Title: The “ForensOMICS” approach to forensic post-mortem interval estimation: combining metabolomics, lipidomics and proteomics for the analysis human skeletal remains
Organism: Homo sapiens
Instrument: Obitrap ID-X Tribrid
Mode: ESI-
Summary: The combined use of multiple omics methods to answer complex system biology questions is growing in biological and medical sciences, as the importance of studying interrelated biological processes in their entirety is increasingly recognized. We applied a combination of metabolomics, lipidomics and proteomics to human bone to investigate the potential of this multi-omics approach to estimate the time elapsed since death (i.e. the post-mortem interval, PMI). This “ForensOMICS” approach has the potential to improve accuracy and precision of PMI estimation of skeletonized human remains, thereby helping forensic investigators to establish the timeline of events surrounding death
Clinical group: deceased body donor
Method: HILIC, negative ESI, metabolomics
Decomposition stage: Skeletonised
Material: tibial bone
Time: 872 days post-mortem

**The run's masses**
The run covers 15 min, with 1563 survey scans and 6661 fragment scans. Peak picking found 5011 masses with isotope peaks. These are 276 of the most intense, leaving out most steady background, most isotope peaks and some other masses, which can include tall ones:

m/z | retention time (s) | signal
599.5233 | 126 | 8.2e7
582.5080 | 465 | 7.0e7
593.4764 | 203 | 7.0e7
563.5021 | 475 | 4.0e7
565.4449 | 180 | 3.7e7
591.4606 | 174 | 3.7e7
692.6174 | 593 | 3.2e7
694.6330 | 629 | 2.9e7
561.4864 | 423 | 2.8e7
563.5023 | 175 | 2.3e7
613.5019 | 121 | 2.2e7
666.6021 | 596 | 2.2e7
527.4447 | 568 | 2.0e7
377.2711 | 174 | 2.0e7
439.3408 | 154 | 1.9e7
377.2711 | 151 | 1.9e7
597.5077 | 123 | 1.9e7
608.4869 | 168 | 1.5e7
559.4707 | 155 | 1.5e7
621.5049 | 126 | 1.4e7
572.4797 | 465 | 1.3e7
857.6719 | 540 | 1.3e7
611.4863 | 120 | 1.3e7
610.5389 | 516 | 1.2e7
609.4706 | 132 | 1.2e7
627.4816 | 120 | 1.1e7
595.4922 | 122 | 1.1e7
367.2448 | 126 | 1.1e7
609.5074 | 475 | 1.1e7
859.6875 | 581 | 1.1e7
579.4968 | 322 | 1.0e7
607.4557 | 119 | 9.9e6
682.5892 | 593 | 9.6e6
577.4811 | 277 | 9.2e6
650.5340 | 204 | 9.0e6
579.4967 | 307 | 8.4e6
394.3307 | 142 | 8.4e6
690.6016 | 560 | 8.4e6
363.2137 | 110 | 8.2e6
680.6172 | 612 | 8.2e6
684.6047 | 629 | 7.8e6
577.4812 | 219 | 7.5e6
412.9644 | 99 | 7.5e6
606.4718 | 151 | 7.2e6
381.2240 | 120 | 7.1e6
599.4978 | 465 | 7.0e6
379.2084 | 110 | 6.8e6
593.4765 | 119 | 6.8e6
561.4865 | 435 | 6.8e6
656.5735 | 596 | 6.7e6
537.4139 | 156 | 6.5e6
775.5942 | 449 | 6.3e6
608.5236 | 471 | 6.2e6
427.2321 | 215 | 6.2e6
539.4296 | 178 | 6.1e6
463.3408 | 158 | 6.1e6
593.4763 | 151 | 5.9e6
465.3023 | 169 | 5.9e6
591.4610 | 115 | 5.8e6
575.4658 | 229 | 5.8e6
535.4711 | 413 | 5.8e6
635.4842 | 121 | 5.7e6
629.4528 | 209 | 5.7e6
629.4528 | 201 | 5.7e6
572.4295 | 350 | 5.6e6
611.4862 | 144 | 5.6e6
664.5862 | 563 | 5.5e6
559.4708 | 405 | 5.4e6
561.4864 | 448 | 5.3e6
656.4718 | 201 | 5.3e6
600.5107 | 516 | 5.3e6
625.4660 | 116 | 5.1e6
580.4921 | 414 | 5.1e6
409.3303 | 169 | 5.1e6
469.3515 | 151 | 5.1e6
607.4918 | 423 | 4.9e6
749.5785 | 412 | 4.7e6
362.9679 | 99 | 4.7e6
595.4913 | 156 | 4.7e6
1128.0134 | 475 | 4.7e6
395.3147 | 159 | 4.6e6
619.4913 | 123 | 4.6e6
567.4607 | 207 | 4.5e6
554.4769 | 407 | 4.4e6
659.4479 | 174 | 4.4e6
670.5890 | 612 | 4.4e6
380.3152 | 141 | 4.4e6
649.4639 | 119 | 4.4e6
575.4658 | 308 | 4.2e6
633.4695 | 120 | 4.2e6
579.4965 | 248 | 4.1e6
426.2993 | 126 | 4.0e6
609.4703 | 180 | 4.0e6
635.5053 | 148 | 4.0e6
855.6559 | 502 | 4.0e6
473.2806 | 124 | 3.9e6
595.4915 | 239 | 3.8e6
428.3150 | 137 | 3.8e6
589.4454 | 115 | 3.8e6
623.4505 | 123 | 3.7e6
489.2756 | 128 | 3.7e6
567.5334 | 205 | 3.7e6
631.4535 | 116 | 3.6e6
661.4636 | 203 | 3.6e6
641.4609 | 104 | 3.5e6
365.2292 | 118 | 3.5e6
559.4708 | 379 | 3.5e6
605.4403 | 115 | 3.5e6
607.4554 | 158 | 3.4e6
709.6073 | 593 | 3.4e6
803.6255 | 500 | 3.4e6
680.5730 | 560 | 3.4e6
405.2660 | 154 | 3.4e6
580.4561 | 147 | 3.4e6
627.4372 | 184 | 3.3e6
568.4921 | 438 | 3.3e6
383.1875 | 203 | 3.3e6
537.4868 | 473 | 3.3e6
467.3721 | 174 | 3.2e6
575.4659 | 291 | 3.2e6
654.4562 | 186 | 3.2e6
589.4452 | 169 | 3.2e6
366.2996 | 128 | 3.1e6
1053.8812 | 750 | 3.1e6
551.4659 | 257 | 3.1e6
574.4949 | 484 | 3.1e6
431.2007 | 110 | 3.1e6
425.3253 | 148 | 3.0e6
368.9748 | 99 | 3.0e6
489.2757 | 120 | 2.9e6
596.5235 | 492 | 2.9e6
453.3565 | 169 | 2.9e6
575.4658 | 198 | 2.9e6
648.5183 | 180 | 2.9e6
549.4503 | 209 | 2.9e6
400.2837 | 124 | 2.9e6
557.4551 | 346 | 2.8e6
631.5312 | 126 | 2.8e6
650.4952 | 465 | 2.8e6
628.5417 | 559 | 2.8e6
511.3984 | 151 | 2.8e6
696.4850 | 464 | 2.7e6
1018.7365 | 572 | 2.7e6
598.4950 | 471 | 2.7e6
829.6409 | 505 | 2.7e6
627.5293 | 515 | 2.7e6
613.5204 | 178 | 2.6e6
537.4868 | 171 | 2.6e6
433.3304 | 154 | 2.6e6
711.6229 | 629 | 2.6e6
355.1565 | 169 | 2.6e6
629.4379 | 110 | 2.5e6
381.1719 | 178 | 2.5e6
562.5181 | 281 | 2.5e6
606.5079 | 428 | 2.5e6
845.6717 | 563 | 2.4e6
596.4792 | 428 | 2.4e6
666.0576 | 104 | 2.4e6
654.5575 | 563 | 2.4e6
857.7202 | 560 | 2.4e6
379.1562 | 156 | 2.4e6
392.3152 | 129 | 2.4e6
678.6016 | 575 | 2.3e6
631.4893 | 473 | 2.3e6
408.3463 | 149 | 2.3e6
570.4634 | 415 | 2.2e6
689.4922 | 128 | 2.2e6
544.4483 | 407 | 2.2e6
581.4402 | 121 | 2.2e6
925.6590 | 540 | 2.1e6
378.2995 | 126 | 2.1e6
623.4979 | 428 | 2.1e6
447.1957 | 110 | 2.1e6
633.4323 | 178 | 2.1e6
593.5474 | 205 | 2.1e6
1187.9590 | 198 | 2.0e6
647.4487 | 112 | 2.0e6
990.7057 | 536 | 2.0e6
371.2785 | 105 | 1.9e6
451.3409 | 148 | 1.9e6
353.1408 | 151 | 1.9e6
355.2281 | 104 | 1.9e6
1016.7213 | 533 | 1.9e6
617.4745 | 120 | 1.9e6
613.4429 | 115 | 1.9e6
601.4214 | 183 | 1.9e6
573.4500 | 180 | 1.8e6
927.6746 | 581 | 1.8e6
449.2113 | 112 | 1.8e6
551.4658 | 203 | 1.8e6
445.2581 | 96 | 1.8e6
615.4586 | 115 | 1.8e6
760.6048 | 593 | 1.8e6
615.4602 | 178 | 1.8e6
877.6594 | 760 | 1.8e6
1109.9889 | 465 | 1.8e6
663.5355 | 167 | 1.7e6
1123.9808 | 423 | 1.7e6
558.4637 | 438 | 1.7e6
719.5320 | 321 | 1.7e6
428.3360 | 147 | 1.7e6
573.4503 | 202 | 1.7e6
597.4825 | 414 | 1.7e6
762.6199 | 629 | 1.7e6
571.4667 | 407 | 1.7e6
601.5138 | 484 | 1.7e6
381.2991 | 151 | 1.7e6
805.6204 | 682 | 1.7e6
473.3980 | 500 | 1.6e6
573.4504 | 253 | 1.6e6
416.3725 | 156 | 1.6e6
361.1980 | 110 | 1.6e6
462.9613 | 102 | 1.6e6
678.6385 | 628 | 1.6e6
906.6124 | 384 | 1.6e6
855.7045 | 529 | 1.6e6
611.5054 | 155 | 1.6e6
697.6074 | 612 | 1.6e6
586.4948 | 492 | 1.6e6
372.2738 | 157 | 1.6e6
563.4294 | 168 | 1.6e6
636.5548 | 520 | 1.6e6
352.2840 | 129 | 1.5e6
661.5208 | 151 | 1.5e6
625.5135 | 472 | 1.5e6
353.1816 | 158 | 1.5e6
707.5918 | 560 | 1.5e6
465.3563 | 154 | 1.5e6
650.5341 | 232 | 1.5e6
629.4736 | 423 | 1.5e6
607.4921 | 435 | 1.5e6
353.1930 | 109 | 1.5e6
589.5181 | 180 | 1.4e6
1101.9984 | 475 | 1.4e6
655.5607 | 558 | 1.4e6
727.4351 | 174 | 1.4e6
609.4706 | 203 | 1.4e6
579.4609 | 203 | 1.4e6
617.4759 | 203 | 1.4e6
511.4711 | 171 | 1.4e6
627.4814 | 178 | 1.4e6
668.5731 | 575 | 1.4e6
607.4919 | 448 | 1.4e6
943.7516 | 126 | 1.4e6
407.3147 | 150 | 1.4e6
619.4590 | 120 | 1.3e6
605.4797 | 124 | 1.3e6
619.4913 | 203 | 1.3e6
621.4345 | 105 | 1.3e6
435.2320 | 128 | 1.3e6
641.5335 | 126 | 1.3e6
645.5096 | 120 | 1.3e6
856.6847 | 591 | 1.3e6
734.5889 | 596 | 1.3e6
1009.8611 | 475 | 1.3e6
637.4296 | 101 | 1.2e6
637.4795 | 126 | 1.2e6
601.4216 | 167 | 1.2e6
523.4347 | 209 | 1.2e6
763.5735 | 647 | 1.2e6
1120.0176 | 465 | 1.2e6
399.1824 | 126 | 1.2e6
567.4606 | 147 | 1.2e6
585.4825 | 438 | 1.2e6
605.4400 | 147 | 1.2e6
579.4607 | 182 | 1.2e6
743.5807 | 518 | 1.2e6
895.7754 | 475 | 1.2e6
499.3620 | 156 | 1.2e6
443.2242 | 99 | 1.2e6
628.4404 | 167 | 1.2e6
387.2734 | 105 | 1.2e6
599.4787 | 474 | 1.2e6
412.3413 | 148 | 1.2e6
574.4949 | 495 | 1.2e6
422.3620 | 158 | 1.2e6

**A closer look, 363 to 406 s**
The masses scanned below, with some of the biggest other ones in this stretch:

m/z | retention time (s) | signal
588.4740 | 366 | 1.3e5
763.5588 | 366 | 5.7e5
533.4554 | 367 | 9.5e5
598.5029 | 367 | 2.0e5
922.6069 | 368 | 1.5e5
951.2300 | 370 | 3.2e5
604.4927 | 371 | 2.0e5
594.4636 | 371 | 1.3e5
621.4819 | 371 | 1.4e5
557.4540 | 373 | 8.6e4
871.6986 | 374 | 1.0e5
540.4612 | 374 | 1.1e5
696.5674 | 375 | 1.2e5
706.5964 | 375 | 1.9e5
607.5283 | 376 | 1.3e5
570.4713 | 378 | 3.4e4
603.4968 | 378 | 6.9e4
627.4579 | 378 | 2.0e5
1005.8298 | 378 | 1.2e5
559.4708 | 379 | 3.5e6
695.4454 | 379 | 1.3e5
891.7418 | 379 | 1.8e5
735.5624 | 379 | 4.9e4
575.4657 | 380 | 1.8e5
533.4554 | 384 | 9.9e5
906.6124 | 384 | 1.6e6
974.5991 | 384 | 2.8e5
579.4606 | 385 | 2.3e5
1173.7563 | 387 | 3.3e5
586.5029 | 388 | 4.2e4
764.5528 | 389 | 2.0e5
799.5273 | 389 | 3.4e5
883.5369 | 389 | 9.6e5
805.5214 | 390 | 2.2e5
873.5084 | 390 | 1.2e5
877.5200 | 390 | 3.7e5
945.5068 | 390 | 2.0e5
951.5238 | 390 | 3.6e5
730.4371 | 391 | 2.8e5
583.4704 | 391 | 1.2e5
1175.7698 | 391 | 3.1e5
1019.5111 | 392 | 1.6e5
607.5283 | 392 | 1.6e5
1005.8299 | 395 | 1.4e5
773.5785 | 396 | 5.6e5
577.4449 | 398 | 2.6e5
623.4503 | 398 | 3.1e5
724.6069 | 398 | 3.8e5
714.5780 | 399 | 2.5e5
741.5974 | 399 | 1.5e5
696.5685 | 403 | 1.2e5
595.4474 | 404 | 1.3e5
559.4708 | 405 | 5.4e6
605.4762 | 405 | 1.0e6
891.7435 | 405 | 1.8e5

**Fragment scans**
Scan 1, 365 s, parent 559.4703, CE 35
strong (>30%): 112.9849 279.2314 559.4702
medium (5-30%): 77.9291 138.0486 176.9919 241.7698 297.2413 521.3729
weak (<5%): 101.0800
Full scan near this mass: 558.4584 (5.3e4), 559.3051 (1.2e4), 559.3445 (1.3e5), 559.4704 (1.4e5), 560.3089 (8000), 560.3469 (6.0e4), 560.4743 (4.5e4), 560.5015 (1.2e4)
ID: Ion formula C36H63O4-; adduct and structure open. A better scan would help confirm this. The spectrum may be mixed.

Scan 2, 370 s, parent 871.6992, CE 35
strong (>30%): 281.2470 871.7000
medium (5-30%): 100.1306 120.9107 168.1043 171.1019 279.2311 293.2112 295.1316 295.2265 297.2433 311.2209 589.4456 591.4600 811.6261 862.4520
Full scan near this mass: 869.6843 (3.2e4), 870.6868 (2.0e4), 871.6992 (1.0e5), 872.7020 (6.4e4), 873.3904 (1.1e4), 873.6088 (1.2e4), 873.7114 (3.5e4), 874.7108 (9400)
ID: Tentative composition C54H95O8-.
Peak assignments:
- 171.1019 = C9H15O3-
- 279.2311 = C18H31O2-
- 281.2470 = C18H33O2-
- 293.2112 = C18H29O3-
- 295.1316 = C19H19O3-
- 295.2265 = C18H31O3-
- 297.2433 = C18H33O3-
- 311.2209 = C18H31O4-
- 589.4456 = C36H61O6-
- 591.4600 = C36H63O6-
- 871.7000 = C54H95O8- (precursor)

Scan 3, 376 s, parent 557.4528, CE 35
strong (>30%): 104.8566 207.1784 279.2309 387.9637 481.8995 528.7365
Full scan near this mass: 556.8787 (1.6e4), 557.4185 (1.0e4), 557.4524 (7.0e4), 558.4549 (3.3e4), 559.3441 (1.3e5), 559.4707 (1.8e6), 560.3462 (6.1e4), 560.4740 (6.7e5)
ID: Ion formula C36H61O4-; adduct and structure open. A better scan would help confirm this. Much of the strong signal is not assigned to this ion.

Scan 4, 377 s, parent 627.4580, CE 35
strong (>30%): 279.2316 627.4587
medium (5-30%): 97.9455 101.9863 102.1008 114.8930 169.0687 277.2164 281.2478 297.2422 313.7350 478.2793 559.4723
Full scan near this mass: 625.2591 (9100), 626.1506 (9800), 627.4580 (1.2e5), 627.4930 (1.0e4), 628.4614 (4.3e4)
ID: Tentative composition C37H64NaO6-. This ion alone may not settle the call.

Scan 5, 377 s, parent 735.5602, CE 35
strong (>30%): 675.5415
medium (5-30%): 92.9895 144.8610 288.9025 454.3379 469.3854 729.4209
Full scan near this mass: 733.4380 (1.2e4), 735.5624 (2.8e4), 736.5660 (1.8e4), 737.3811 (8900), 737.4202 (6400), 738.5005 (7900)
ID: Tentatively the lipid PE-Cer 35:0;O2 (C37H77N2O6P, [M+CH3COO]-). A better scan would help confirm this.
Peak assignments:
- 469.3854 = C28H53O5-
- 675.5415 = C37H76N2O6P- (C2H4O2 lost)

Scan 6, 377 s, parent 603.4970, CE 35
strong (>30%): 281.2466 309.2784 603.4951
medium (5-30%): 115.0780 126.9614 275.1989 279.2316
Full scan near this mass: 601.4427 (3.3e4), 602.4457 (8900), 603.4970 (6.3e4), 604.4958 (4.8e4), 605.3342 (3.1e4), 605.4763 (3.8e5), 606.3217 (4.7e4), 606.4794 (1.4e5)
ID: Likely formula C36H70O5 ([M+Na-2H]-, ion C36H68NaO5-). This ion alone may not settle the call.

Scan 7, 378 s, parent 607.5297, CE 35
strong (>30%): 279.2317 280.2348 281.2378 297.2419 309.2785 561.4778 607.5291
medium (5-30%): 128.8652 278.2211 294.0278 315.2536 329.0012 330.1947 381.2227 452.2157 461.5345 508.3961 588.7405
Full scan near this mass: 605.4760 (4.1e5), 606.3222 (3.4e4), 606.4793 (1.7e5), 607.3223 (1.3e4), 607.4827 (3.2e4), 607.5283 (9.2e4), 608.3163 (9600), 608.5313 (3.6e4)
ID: Tentative composition C38H71O5-. Much of the strong signal is not assigned to this ion.

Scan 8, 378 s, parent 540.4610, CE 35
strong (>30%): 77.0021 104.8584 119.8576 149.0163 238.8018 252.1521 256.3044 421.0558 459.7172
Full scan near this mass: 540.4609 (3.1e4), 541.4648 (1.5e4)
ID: Tentative composition C32H62NO5-. A better scan would help confirm this. Much of the strong signal is not assigned to this ion.

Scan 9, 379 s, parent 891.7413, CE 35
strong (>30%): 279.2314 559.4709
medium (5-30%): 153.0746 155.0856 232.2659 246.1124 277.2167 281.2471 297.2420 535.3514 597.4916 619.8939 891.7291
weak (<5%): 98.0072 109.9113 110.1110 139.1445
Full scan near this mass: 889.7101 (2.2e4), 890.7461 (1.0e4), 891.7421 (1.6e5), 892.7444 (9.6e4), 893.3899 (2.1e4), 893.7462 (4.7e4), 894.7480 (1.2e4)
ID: Tentative composition C58H99O6-.
Peak assignments:
- 155.0856 = C12H11-
- 277.2167 = C18H29O2-
- 279.2314 = C18H31O2-
- 281.2471 = C18H33O2-
- 297.2420 = C18H33O3-
- 559.4709 = C36H63O4-
- 597.4916 = C39H65O4-

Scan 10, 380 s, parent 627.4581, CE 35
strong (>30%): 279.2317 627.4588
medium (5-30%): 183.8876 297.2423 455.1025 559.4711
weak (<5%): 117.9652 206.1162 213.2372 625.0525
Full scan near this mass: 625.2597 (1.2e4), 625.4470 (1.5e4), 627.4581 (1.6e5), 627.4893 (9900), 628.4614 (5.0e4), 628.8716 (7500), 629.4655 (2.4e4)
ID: Candidate ion formulas, none certain: C34H63N2O8-, score 0.22; C39H63O6-, score 0.10. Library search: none.

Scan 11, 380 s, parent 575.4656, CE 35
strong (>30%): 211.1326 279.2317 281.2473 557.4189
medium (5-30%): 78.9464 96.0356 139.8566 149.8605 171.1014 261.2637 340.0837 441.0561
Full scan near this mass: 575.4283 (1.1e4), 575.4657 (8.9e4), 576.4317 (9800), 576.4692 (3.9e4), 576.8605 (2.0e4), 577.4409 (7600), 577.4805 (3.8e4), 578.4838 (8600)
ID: Candidate ion formulas, none certain: C36H63O5-, score 0.56. If right, neutral C36H64O5, [M-H]-. If C36H63O5-: assigned product ions: 281.2473 C18H33O2-, 279.2317 C18H31O2-, 211.1326 C12H19O3-, 171.1014 C9H15O3-. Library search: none.

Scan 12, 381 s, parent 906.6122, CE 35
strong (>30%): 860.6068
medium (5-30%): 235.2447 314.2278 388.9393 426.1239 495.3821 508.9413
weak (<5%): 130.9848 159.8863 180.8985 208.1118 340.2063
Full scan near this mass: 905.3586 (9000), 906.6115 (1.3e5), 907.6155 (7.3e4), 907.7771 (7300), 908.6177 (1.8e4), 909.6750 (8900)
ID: Tentative composition C51H89NO10P-. A better scan would help confirm this.
Peak assignments:
- 860.6068 = C50H87NO8P- (CH2O2 lost)

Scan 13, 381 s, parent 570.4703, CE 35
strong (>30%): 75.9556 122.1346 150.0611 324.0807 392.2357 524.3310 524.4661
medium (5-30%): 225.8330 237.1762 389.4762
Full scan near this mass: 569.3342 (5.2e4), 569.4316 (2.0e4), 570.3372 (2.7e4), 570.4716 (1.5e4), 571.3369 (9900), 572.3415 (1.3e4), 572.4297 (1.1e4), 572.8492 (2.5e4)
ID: Tentative composition C33H64NO6-. A better scan would help confirm this. Much of the strong signal is not assigned to this ion. The spectrum may be mixed.

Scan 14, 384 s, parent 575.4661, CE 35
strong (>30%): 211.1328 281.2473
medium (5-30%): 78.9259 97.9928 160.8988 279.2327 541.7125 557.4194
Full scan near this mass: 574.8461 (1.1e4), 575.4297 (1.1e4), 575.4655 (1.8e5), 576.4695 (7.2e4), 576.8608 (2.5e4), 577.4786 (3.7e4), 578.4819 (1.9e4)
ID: Candidate ion formulas, none certain: C36H63O5-, score 0.67. If right, neutral C36H64O5, [M-H]-. If C36H63O5-: peaks explained: 281.2473 C18H33O2-, 279.2327 C18H31O2-, 211.1328 C12H19O3-. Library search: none.

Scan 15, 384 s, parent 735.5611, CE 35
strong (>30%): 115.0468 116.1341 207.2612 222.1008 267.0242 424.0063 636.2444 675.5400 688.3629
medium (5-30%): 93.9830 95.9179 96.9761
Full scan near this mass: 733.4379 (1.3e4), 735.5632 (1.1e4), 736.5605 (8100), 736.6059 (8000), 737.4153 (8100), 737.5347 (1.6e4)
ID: Tentative composition C39H80N2O8P-. A better scan would help confirm this. Much of the strong signal is not assigned to this ion.

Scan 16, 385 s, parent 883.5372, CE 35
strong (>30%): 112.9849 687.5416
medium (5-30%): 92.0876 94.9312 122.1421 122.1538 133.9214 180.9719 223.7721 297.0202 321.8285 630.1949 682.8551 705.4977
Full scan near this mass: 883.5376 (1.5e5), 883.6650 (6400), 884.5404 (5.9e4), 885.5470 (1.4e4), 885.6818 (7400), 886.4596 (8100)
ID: Tentative composition C47H80O13P-. A better scan would help confirm this. Much of the strong signal is not assigned to this ion.

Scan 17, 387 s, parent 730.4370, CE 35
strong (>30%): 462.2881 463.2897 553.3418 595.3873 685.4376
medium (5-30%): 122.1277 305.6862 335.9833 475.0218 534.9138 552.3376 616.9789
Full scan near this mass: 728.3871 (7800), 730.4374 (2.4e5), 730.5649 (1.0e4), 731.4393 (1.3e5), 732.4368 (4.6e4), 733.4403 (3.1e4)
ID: Candidate ion formulas, none certain: C37H64NO13-, score 0.22. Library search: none.

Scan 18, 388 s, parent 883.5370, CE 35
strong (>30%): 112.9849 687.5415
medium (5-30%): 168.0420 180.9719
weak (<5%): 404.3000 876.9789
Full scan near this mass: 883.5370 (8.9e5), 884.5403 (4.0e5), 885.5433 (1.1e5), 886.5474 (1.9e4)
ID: Tentative composition C47H80O13P-. A better scan would help confirm this. Much of the strong signal is not assigned to this ion.

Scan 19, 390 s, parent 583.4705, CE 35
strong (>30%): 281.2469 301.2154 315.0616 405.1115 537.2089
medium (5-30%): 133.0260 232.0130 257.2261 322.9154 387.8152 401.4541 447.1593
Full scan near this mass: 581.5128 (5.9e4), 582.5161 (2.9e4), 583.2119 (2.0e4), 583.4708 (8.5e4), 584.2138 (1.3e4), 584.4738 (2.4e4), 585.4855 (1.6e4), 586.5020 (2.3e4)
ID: Likely formula C38H64O4 ([M-H]-, ion C38H63O4-). Much of the strong signal is not assigned to this ion.

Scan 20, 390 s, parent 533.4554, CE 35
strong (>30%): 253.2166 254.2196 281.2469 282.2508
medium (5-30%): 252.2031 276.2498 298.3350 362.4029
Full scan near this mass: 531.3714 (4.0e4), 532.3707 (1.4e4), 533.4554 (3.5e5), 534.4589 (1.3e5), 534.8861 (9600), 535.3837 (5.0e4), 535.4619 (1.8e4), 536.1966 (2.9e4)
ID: Tentative composition C34H61O4-. Much of the strong signal is not assigned to this ion.

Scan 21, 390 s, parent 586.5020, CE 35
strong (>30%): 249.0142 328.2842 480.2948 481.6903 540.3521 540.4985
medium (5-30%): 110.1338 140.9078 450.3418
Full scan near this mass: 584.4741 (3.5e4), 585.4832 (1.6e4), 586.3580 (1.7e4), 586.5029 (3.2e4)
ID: Tentative composition C34H68NO6-. Much of the strong signal is not assigned to this ion.

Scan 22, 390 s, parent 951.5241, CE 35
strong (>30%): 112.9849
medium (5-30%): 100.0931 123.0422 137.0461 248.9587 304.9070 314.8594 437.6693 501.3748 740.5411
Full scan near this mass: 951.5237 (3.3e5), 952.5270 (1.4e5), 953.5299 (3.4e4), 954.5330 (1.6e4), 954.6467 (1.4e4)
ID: Appears at about the same time as scan 16, and the two masses fit one molecule, C46H79O11P, as [M+HCOO]- there and [M+HCOO+HCOONa]- here. Going by this scan only: Tentatively the lipid PI 38:5 (C47H81O13P, [M-H+HCOONa]-). This ion alone may not settle the call.
Peak assignments:
- 112.9849 = C2H2NaO4-
- 123.0422 = C5H8NaO2-
- 137.0461 = C4H9O5-

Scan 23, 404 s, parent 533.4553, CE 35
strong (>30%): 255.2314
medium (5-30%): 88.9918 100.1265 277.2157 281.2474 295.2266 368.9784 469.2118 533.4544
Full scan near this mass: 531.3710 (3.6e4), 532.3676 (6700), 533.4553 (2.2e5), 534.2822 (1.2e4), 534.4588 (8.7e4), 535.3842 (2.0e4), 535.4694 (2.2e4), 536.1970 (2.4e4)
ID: Ion formula C34H61O4-; adduct and structure open. Likely class: Fatty Acyls.
Peak assignments:
- 255.2314 = C16H31O2-
- 277.2157 = C18H29O2-
- 281.2474 = C18H33O2-
- 295.2266 = C18H31O3-
- 533.4544 = C34H61O4- (precursor)

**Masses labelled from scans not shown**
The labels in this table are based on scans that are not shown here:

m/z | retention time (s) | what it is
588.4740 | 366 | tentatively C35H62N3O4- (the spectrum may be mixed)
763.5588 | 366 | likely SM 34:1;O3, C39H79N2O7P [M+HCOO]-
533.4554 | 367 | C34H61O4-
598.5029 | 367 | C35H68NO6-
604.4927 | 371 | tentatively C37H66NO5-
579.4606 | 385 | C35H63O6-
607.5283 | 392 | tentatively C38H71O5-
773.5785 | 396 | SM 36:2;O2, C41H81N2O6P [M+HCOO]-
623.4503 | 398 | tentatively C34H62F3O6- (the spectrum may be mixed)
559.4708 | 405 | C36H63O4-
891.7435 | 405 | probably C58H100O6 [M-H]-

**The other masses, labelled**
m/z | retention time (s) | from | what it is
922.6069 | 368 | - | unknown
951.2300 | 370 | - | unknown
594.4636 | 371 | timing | probably [M+Cl]- of the molecule that gives 604.4927 (tentatively C36H65NO3)
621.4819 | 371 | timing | probably [M+NO3]- of the molecule that gives 604.4927 (tentatively C36H65NO3)
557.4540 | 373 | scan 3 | probably C36H61O4- (the spectrum may be mixed)
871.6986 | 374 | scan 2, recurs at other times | tentatively C54H95O8- (perhaps background, or a peak's tail)
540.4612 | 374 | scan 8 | tentatively C32H62NO5- (the spectrum may be mixed)
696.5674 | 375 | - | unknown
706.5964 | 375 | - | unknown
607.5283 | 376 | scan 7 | tentatively C38H71O5- (the spectrum may be mixed)
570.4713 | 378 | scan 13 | tentatively C33H64NO6- (the spectrum may be mixed)
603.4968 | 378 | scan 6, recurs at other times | probably C36H70O5 [M+Na-2H]- (perhaps background, or a peak's tail)
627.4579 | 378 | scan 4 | tentatively C37H64NaO6-
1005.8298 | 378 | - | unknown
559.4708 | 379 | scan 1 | probably C36H63O4- (the spectrum may be mixed)
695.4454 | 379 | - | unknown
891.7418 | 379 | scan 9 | tentatively C58H99O6-
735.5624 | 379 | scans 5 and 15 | tentatively PE-Cer 35:0;O2, C37H77N2O6P [M+CH3COO]-
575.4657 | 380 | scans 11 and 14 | unknown
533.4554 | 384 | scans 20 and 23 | tentatively C34H61O4- (the spectrum may be mixed)
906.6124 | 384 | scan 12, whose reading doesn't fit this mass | unknown
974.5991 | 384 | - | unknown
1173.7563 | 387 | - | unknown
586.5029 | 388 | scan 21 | tentatively C34H68NO6- (the spectrum may be mixed)
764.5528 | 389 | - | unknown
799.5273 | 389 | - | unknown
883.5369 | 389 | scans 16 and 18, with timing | probably [M-H]- of the molecule that gives 951.5238 (tentatively PI 38:5)
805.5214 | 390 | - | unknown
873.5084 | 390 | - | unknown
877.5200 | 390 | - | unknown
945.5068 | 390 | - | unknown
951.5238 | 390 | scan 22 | tentatively PI 38:5, C47H81O13P [M-H+HCOONa]-
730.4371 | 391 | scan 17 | unknown
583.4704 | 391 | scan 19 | probably C38H64O4 [M-H]- (the spectrum may be mixed)
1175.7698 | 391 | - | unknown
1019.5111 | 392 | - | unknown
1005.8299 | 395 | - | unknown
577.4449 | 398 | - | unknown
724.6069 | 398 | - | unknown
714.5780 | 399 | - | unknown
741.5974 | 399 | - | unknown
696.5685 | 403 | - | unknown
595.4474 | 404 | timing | probably [M+Cl]- of the molecule that gives 559.4708 (C36H64O4)
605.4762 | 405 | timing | probably [M+HCOO]- of the molecule that gives 559.4708 (C36H64O4)

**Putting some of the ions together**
- At 371 s, 3 masses probably come from one molecule, C36H65NO3: 604.4927 [M+HCOO]-, 594.4636 [M+Cl]- and 621.4819 [M+NO3]-.
- At 390 s, 2 masses probably come from one molecule, tentatively PI 38:5 (C47H81O13P): 951.5238 [M-H+HCOONa]- and 883.5369 [M-H]-.
- At 405 s, 3 masses probably come from one molecule, C36H64O4: 559.4708 [M-H]-, 605.4762 [M+HCOO]- and 595.4474 [M+Cl]-.